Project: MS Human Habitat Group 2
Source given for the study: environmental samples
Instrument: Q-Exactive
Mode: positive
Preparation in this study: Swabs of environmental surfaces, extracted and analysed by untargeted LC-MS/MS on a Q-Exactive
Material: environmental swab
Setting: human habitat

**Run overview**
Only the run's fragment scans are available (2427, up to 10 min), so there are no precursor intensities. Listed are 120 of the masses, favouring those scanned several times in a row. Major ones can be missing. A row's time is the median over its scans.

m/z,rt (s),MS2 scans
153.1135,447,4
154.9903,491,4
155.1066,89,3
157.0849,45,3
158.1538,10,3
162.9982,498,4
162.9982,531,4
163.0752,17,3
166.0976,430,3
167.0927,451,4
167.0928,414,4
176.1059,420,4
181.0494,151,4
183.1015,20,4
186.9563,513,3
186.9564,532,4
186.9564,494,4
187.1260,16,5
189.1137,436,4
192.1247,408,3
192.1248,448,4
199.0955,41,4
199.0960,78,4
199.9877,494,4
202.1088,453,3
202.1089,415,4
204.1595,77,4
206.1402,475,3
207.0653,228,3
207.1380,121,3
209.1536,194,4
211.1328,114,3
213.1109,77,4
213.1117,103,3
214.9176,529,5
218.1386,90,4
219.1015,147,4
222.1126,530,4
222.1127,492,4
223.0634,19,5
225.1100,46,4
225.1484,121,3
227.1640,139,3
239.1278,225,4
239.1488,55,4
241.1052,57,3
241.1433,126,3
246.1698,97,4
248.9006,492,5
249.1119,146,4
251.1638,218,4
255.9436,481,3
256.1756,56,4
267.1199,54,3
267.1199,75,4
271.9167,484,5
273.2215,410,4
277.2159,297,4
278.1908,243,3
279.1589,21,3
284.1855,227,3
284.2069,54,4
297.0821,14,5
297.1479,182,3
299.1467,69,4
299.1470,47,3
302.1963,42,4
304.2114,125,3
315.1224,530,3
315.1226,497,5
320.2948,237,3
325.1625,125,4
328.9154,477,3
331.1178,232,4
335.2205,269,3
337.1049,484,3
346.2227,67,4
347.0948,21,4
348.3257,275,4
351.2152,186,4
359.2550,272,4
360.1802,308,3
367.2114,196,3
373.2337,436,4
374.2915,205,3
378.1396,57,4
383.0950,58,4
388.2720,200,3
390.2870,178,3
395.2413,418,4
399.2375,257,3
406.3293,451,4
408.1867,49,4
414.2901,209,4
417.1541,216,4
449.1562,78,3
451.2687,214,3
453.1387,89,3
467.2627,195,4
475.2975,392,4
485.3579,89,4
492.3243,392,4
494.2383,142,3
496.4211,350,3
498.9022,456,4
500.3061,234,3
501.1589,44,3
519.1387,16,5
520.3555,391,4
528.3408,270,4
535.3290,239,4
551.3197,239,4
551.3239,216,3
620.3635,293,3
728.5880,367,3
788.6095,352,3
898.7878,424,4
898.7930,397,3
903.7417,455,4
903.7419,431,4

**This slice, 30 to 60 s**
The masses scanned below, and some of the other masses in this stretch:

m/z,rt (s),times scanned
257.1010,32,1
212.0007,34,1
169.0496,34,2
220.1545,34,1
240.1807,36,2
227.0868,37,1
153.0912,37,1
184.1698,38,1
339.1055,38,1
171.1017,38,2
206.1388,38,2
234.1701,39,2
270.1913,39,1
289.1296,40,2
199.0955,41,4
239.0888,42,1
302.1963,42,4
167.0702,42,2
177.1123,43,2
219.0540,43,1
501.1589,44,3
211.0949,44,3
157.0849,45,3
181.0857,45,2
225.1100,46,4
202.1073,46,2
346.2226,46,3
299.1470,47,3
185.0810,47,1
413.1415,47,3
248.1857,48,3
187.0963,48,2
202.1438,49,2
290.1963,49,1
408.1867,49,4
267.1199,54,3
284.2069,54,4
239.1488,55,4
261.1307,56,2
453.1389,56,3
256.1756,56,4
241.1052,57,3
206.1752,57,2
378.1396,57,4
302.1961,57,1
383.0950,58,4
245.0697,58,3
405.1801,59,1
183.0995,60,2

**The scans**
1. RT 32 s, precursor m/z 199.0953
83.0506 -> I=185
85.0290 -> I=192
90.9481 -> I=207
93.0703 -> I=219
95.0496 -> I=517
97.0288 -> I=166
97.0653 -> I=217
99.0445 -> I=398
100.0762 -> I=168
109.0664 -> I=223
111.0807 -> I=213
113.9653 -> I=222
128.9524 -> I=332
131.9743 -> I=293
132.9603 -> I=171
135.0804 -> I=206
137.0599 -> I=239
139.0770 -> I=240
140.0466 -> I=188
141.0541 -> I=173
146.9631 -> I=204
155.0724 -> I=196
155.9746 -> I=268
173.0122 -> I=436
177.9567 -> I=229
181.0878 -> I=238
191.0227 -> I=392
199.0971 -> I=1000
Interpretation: Fragments with one fitting formula: 111.0807 C7H11O+, 99.0445 C5H7O2+, 97.0653 C6H9O+, 95.0496 C6H7O+, 93.0703 C7H9+. No confident formula. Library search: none.

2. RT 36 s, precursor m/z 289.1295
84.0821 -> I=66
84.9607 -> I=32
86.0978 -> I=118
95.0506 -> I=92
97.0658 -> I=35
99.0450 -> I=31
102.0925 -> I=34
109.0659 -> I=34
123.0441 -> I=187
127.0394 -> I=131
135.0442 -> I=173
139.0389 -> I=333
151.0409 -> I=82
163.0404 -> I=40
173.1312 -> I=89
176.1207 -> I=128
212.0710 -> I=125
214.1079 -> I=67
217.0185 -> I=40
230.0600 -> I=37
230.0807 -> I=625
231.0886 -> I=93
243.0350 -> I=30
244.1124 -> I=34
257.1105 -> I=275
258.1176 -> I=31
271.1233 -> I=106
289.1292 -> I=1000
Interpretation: Tentative composition C14H17N4O3+. A better scan would help confirm this. Estimated probability 0.86.

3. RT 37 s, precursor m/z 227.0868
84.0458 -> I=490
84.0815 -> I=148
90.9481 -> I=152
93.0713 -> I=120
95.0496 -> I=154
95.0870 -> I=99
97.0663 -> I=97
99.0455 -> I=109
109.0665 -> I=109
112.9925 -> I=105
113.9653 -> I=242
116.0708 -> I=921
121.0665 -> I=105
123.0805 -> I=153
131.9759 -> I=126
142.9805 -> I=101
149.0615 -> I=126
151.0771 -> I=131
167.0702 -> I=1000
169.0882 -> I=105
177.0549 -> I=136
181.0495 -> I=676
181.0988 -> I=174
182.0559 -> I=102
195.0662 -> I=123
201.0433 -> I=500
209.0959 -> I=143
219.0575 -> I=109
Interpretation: Fragments with one fitting formula: 116.0708 C5H10NO2+, 95.0496 C6H7O+. No confident formula. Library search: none.

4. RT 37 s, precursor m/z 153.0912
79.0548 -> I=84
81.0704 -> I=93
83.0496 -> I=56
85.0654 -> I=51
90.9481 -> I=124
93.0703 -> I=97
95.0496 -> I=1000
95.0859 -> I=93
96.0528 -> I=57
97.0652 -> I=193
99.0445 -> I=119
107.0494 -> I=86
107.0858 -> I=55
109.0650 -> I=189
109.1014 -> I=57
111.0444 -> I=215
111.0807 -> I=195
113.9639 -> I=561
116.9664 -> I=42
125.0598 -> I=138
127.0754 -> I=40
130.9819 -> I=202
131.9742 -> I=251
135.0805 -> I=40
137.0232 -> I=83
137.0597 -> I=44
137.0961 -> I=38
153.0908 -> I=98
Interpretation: Neutral losses: C2H4 to 125.0598, C2H2O to 111.0807, C3H6 to 111.0444. Likely formula C9H12O2 ([M+H]+, ion C9H13O2+). Estimated probability 0.70.

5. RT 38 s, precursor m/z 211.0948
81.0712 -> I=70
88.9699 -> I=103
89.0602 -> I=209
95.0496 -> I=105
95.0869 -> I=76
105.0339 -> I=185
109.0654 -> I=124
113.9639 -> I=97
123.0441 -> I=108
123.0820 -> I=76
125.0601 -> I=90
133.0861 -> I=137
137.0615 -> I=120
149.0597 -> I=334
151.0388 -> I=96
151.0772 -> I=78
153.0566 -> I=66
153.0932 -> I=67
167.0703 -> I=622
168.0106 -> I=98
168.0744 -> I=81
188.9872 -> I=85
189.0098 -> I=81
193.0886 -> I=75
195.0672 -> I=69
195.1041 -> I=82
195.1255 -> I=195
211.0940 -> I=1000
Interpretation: Tentative composition C9H16NaO4+. The call may need more than this one scan.

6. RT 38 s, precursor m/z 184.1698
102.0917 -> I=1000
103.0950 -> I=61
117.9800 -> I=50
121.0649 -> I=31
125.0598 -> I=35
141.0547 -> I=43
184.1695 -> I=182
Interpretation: Likely formula C11H21NO ([M+H]+, ion C11H22NO+). Estimated probability 0.75.

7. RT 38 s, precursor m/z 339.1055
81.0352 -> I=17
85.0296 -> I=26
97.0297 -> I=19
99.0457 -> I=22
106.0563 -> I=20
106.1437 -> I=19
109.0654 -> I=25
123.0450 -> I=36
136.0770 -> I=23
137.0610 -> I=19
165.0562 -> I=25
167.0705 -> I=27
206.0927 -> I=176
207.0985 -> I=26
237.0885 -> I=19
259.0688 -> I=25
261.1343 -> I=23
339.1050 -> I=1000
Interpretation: Tentative composition C14H20NaO8+. A better scan would help confirm this.

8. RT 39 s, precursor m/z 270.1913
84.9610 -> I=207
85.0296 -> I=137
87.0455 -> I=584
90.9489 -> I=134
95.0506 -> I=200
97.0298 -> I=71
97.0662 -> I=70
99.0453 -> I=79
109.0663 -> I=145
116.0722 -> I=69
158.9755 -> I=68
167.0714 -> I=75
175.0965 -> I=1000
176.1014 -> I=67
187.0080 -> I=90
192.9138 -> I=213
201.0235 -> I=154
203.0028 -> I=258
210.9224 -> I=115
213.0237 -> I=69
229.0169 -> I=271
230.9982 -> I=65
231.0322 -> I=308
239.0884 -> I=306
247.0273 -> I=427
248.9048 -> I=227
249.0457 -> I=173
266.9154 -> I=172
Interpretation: Tentative composition C11H28NO6+. A better scan would help confirm this. Much of the strong signal is not assigned to this ion.

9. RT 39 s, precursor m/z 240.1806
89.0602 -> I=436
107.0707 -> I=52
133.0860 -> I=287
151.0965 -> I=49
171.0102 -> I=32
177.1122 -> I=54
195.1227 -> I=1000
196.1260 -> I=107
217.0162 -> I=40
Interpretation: Neutral losses: C2H7N to 195.1227. Likely 3,6,9,12-Tetraoxatetradecan-1-ol, CCOCCOCCOCCOCCO (C10H22O5, [M+NH4]+). Estimated probability 0.73.
Possible structures for C10H22O5 [M+NH4]+ (probability):
73% 3,6,9,12-Tetraoxatetradecan-1-ol, CCOCCOCCOCCOCCO
27% not listed

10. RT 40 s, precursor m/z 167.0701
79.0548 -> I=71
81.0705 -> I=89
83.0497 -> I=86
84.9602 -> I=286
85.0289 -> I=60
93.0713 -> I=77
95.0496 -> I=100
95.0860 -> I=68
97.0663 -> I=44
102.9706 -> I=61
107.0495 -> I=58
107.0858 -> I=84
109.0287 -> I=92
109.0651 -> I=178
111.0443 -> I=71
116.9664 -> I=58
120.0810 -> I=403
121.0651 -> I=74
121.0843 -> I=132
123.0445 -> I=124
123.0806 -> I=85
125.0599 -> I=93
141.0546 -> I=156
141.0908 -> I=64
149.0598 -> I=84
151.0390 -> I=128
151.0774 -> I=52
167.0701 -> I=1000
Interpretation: Neutral losses: H2O to 149.0598, C2H2O to 125.0599, CH2O2 to 121.0651, C3H2O3 to 81.0705. Fragments with one fitting formula: 141.0546 C7H9O3+, 125.0599 C7H9O2+, 123.0445 C7H7O2+, 109.0651 C7H9O+, 95.0496 C6H7O+. No confident formula. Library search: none.

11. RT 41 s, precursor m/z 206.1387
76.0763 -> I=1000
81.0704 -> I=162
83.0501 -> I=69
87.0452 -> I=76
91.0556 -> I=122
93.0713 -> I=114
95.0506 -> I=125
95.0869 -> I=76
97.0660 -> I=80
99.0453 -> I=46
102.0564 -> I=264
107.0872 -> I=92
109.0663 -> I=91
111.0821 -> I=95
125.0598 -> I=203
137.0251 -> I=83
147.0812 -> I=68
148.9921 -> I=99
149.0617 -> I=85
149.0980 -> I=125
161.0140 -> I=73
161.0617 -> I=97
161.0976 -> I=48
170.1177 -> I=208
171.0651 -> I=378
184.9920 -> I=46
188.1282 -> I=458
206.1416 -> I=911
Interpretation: Neutral losses: H2O to 188.1282, 2 H2O to 170.1177. Fragments with one fitting formula: 76.0763 C3H10NO+. No confident formula. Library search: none.

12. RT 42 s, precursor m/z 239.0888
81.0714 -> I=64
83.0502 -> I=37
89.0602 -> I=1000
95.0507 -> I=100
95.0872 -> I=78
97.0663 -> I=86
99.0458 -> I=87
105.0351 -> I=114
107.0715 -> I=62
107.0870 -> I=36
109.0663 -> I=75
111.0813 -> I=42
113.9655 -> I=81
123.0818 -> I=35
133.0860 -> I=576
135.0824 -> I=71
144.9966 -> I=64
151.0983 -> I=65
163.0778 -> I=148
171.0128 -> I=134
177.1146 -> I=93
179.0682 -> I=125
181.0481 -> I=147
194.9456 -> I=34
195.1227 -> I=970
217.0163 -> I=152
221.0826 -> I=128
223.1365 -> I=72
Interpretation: Neutral losses: C2H4O2 to 179.0682. Fragments with one fitting formula: 151.0983 C7H11N4+, 133.0860 C6H13O3+, 89.0602 C4H9O2+. Commonly read as 133.0860 (polyethylene glycol unit), 89.0602 (polyethylene glycol unit), though other structures fit. No confident formula. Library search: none.

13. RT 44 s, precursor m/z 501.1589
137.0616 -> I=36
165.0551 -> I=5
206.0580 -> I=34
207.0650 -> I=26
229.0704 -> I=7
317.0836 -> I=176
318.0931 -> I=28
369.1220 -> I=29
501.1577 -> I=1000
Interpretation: Tentatively COc1cc(OC)c(OC2OC(COC3OCC(O)(CO)C3O)C(O)C(O)C2O)c(OC)c1 or a related isomer (C20H30O13, [M+Na]+). Estimated probability 0.51.

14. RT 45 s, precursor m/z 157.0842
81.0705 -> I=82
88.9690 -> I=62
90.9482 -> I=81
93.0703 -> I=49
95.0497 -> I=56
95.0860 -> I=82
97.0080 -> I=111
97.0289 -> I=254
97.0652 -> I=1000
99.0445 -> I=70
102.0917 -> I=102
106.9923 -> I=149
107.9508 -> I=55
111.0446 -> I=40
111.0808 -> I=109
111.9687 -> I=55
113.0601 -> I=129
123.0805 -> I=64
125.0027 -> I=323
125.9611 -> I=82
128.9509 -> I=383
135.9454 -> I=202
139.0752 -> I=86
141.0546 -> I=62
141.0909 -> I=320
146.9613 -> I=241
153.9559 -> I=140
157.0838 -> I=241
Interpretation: Tentative composition C6H14NaO3+. The call may need more than this one scan. Much of the strong signal is not assigned to this ion.

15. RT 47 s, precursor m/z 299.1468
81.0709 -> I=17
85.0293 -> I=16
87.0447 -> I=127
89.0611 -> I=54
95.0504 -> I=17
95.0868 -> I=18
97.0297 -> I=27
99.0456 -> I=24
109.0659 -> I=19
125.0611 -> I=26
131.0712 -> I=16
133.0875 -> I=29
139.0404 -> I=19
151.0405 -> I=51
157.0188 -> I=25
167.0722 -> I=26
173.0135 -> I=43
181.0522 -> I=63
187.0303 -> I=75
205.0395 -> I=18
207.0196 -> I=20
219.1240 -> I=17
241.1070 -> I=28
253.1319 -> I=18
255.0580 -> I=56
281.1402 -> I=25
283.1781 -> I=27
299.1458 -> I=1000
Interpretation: Tentative composition C13H24NaO6+. Possibly formed in the source.

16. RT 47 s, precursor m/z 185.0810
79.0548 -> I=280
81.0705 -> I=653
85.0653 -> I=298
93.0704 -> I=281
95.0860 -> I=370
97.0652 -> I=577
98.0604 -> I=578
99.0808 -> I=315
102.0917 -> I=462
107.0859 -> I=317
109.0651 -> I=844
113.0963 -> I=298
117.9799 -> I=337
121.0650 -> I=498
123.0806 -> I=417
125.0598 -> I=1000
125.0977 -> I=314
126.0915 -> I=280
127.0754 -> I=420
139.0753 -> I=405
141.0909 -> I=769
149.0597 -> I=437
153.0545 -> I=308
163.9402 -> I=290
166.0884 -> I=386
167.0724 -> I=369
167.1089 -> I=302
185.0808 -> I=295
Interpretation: Neutral losses: 2 H2O to 149.0597, CO2 to 141.0909, C2H4O2 to 125.0598, CH2O2 + H2O to 121.0650. Likely formula C9H12O4 ([M+H]+, ion C9H13O4+). Estimated probability 0.80.
Possible structures for C9H12O4 [M+H]+ (probability):
16% Vanylglycol, COc1cc(C(O)CO)ccc1O
84% not listed

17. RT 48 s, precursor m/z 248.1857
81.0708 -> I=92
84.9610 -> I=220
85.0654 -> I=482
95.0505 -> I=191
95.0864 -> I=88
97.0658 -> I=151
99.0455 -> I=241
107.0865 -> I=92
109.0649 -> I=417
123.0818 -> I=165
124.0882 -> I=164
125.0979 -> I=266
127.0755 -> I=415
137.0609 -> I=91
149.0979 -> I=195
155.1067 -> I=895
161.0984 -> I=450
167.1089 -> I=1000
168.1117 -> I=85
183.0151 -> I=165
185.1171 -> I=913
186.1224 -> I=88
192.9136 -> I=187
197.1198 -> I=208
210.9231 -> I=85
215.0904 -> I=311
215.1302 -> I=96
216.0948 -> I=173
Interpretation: Tentative composition C12H26NO4+.

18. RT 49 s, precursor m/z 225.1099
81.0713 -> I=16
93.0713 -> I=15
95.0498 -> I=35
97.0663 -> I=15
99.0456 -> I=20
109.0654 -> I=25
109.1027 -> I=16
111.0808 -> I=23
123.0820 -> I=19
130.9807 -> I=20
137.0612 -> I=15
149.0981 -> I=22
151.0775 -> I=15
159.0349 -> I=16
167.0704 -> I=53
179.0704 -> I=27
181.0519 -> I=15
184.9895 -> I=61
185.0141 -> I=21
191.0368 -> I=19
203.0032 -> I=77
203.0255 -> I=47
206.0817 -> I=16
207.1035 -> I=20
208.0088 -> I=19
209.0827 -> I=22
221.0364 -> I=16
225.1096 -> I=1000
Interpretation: Tentative composition C10H18NaO4+. A better scan would help confirm this.

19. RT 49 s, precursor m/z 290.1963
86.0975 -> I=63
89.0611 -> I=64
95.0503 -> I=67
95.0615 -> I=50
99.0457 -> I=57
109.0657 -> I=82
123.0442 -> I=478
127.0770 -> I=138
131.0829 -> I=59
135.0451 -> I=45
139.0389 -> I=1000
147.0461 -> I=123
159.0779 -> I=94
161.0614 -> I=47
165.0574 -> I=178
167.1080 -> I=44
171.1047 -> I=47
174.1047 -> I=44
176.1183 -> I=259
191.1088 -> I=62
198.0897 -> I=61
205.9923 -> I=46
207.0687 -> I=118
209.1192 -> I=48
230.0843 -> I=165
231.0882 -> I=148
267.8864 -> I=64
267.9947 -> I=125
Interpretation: No confident formula. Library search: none.

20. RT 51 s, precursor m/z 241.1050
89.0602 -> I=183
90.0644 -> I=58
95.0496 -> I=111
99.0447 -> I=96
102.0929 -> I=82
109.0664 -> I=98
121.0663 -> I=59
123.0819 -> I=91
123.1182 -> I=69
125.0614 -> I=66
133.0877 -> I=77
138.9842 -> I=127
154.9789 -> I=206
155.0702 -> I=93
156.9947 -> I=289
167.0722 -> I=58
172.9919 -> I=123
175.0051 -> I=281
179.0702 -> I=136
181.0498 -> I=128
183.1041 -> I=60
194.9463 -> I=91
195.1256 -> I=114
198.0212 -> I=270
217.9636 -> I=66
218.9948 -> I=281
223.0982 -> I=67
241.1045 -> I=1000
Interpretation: Tentative composition C10H18NaO5+. Possibly formed in the source. Much of the strong signal is not assigned to this ion.

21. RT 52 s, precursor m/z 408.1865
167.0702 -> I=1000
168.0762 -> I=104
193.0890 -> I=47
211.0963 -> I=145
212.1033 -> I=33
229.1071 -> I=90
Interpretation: Tentatively COc1cc(CC(O)CO)cc(OC)c1OC1OC(CO)C(O)C(O)C1O or a related isomer (C17H26O10, [M+NH4]+). Estimated probability 0.53.

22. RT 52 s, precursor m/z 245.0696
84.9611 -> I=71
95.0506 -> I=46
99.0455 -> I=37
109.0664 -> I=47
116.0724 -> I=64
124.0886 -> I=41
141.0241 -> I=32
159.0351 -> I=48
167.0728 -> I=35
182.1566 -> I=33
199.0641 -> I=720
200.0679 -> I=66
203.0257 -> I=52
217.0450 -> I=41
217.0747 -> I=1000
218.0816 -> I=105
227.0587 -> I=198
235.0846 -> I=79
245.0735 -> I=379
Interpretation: Likely metal adduct ion. Estimated probability 0.85.

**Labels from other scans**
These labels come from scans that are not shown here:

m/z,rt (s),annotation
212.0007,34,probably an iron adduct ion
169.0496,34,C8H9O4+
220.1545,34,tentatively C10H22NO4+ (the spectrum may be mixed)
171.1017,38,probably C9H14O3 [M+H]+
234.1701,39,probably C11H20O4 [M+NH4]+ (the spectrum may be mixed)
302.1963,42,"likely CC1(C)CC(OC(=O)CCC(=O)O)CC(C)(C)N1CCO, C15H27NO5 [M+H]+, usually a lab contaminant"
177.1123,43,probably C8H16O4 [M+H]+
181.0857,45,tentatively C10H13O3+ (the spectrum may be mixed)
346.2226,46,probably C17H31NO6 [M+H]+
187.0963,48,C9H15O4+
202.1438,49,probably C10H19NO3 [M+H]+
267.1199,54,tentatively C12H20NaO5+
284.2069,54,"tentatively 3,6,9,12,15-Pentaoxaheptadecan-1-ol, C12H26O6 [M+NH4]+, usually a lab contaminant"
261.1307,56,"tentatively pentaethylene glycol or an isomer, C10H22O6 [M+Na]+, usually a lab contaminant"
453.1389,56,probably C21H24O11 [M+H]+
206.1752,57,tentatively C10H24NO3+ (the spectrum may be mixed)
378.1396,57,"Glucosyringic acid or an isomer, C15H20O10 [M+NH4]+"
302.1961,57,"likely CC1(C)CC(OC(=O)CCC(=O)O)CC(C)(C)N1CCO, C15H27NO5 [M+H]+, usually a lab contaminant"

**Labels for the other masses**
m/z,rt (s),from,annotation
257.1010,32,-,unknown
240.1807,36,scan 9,"likely 3,6,9,12-Tetraoxatetradecan-1-ol, C10H22O5 [M+NH4]+, usually a lab contaminant"
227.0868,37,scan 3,unknown
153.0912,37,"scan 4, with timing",probably [M+H-H2O]+ of the molecule that gives 171.1017 (C9H14O3)
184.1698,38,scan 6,probably C11H21NO [M+H]+
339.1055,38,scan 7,tentatively C14H20NaO8+
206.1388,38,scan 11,unknown
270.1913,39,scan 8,tentatively C11H28NO6+ (the spectrum may be mixed)
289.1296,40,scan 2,tentatively C14H17N4O3+
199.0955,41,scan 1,unknown
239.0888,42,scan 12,unknown
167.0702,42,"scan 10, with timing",probably [M+H-H2O]+ of the molecule that gives 185.0810 (C9H12O4)
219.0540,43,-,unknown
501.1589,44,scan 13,"tentatively COc1cc(OC)c(OC2OC(COC3OCC(O)(CO)C3O)C(O)C(O)C2O)c(OC)c1 or an isomer, C20H30O13 [M+Na]+"
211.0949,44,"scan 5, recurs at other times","tentatively C9H16NaO4+ (perhaps background, or a peak's tail)"
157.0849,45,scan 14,tentatively C6H14NaO3+ (the spectrum may be mixed)
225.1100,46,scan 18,tentatively C10H18NaO4+
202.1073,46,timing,probably [M+NH4]+ of the molecule that gives 185.0810 (C9H12O4)
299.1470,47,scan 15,tentatively C13H24NaO6+
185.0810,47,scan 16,probably C9H12O4 [M+H]+
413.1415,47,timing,probably [M+Na]+ of the molecule that gives 408.1867 (tentatively COc1cc(CC(O)CO)cc(OC)c1OC1OC(CO)C(O)C(O)C1O or an isomer)
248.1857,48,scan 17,tentatively C12H26NO4+
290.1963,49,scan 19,unknown
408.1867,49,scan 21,"tentatively COc1cc(CC(O)CO)cc(OC)c1OC1OC(CO)C(O)C(O)C1O or an isomer, C17H26O10 [M+NH4]+"
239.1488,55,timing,"probably [M+H]+ of the molecule that gives 261.1307 (tentatively pentaethylene glycol or an isomer), usually a lab contaminant"
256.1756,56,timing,"probably [M+NH4]+ of the molecule that gives 261.1307 (tentatively pentaethylene glycol or an isomer), usually a lab contaminant"
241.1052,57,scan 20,tentatively C10H18NaO5+ (the spectrum may be mixed)
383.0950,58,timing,probably [M+Na]+ of the molecule that gives 378.1396 (Glucosyringic acid or an isomer)
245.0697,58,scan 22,probably a metal adduct ion
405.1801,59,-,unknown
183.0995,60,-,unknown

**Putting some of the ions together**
- At 38 s, 2 masses probably come from one molecule, C9H14O3: 171.1017 [M+H]+ and 153.0912 [M+H-H2O]+.
- At 47 s, 3 masses probably come from one molecule, C9H12O4: 185.0810 [M+H]+, 202.1073 [M+NH4]+ and 167.0702 [M+H-H2O]+.
- At 49 s, 2 masses probably come from one molecule, tentatively COc1cc(CC(O)CO)cc(OC)c1OC1OC(CO)C(O)C(O)C1O or an isomer (C17H26O10): 408.1867 [M+NH4]+ and 413.1415 [M+Na]+.
- At 56 s, 3 masses probably come from one molecule, tentatively pentaethylene glycol or an isomer (C10H22O6), usually a lab contaminant: 261.1307 [M+Na]+, 239.1488 [M+H]+ and 256.1756 [M+NH4]+.
- At 57 s, 2 masses probably come from one molecule, Glucosyringic acid or an isomer (C15H20O10): 378.1396 [M+NH4]+ and 383.0950 [M+Na]+.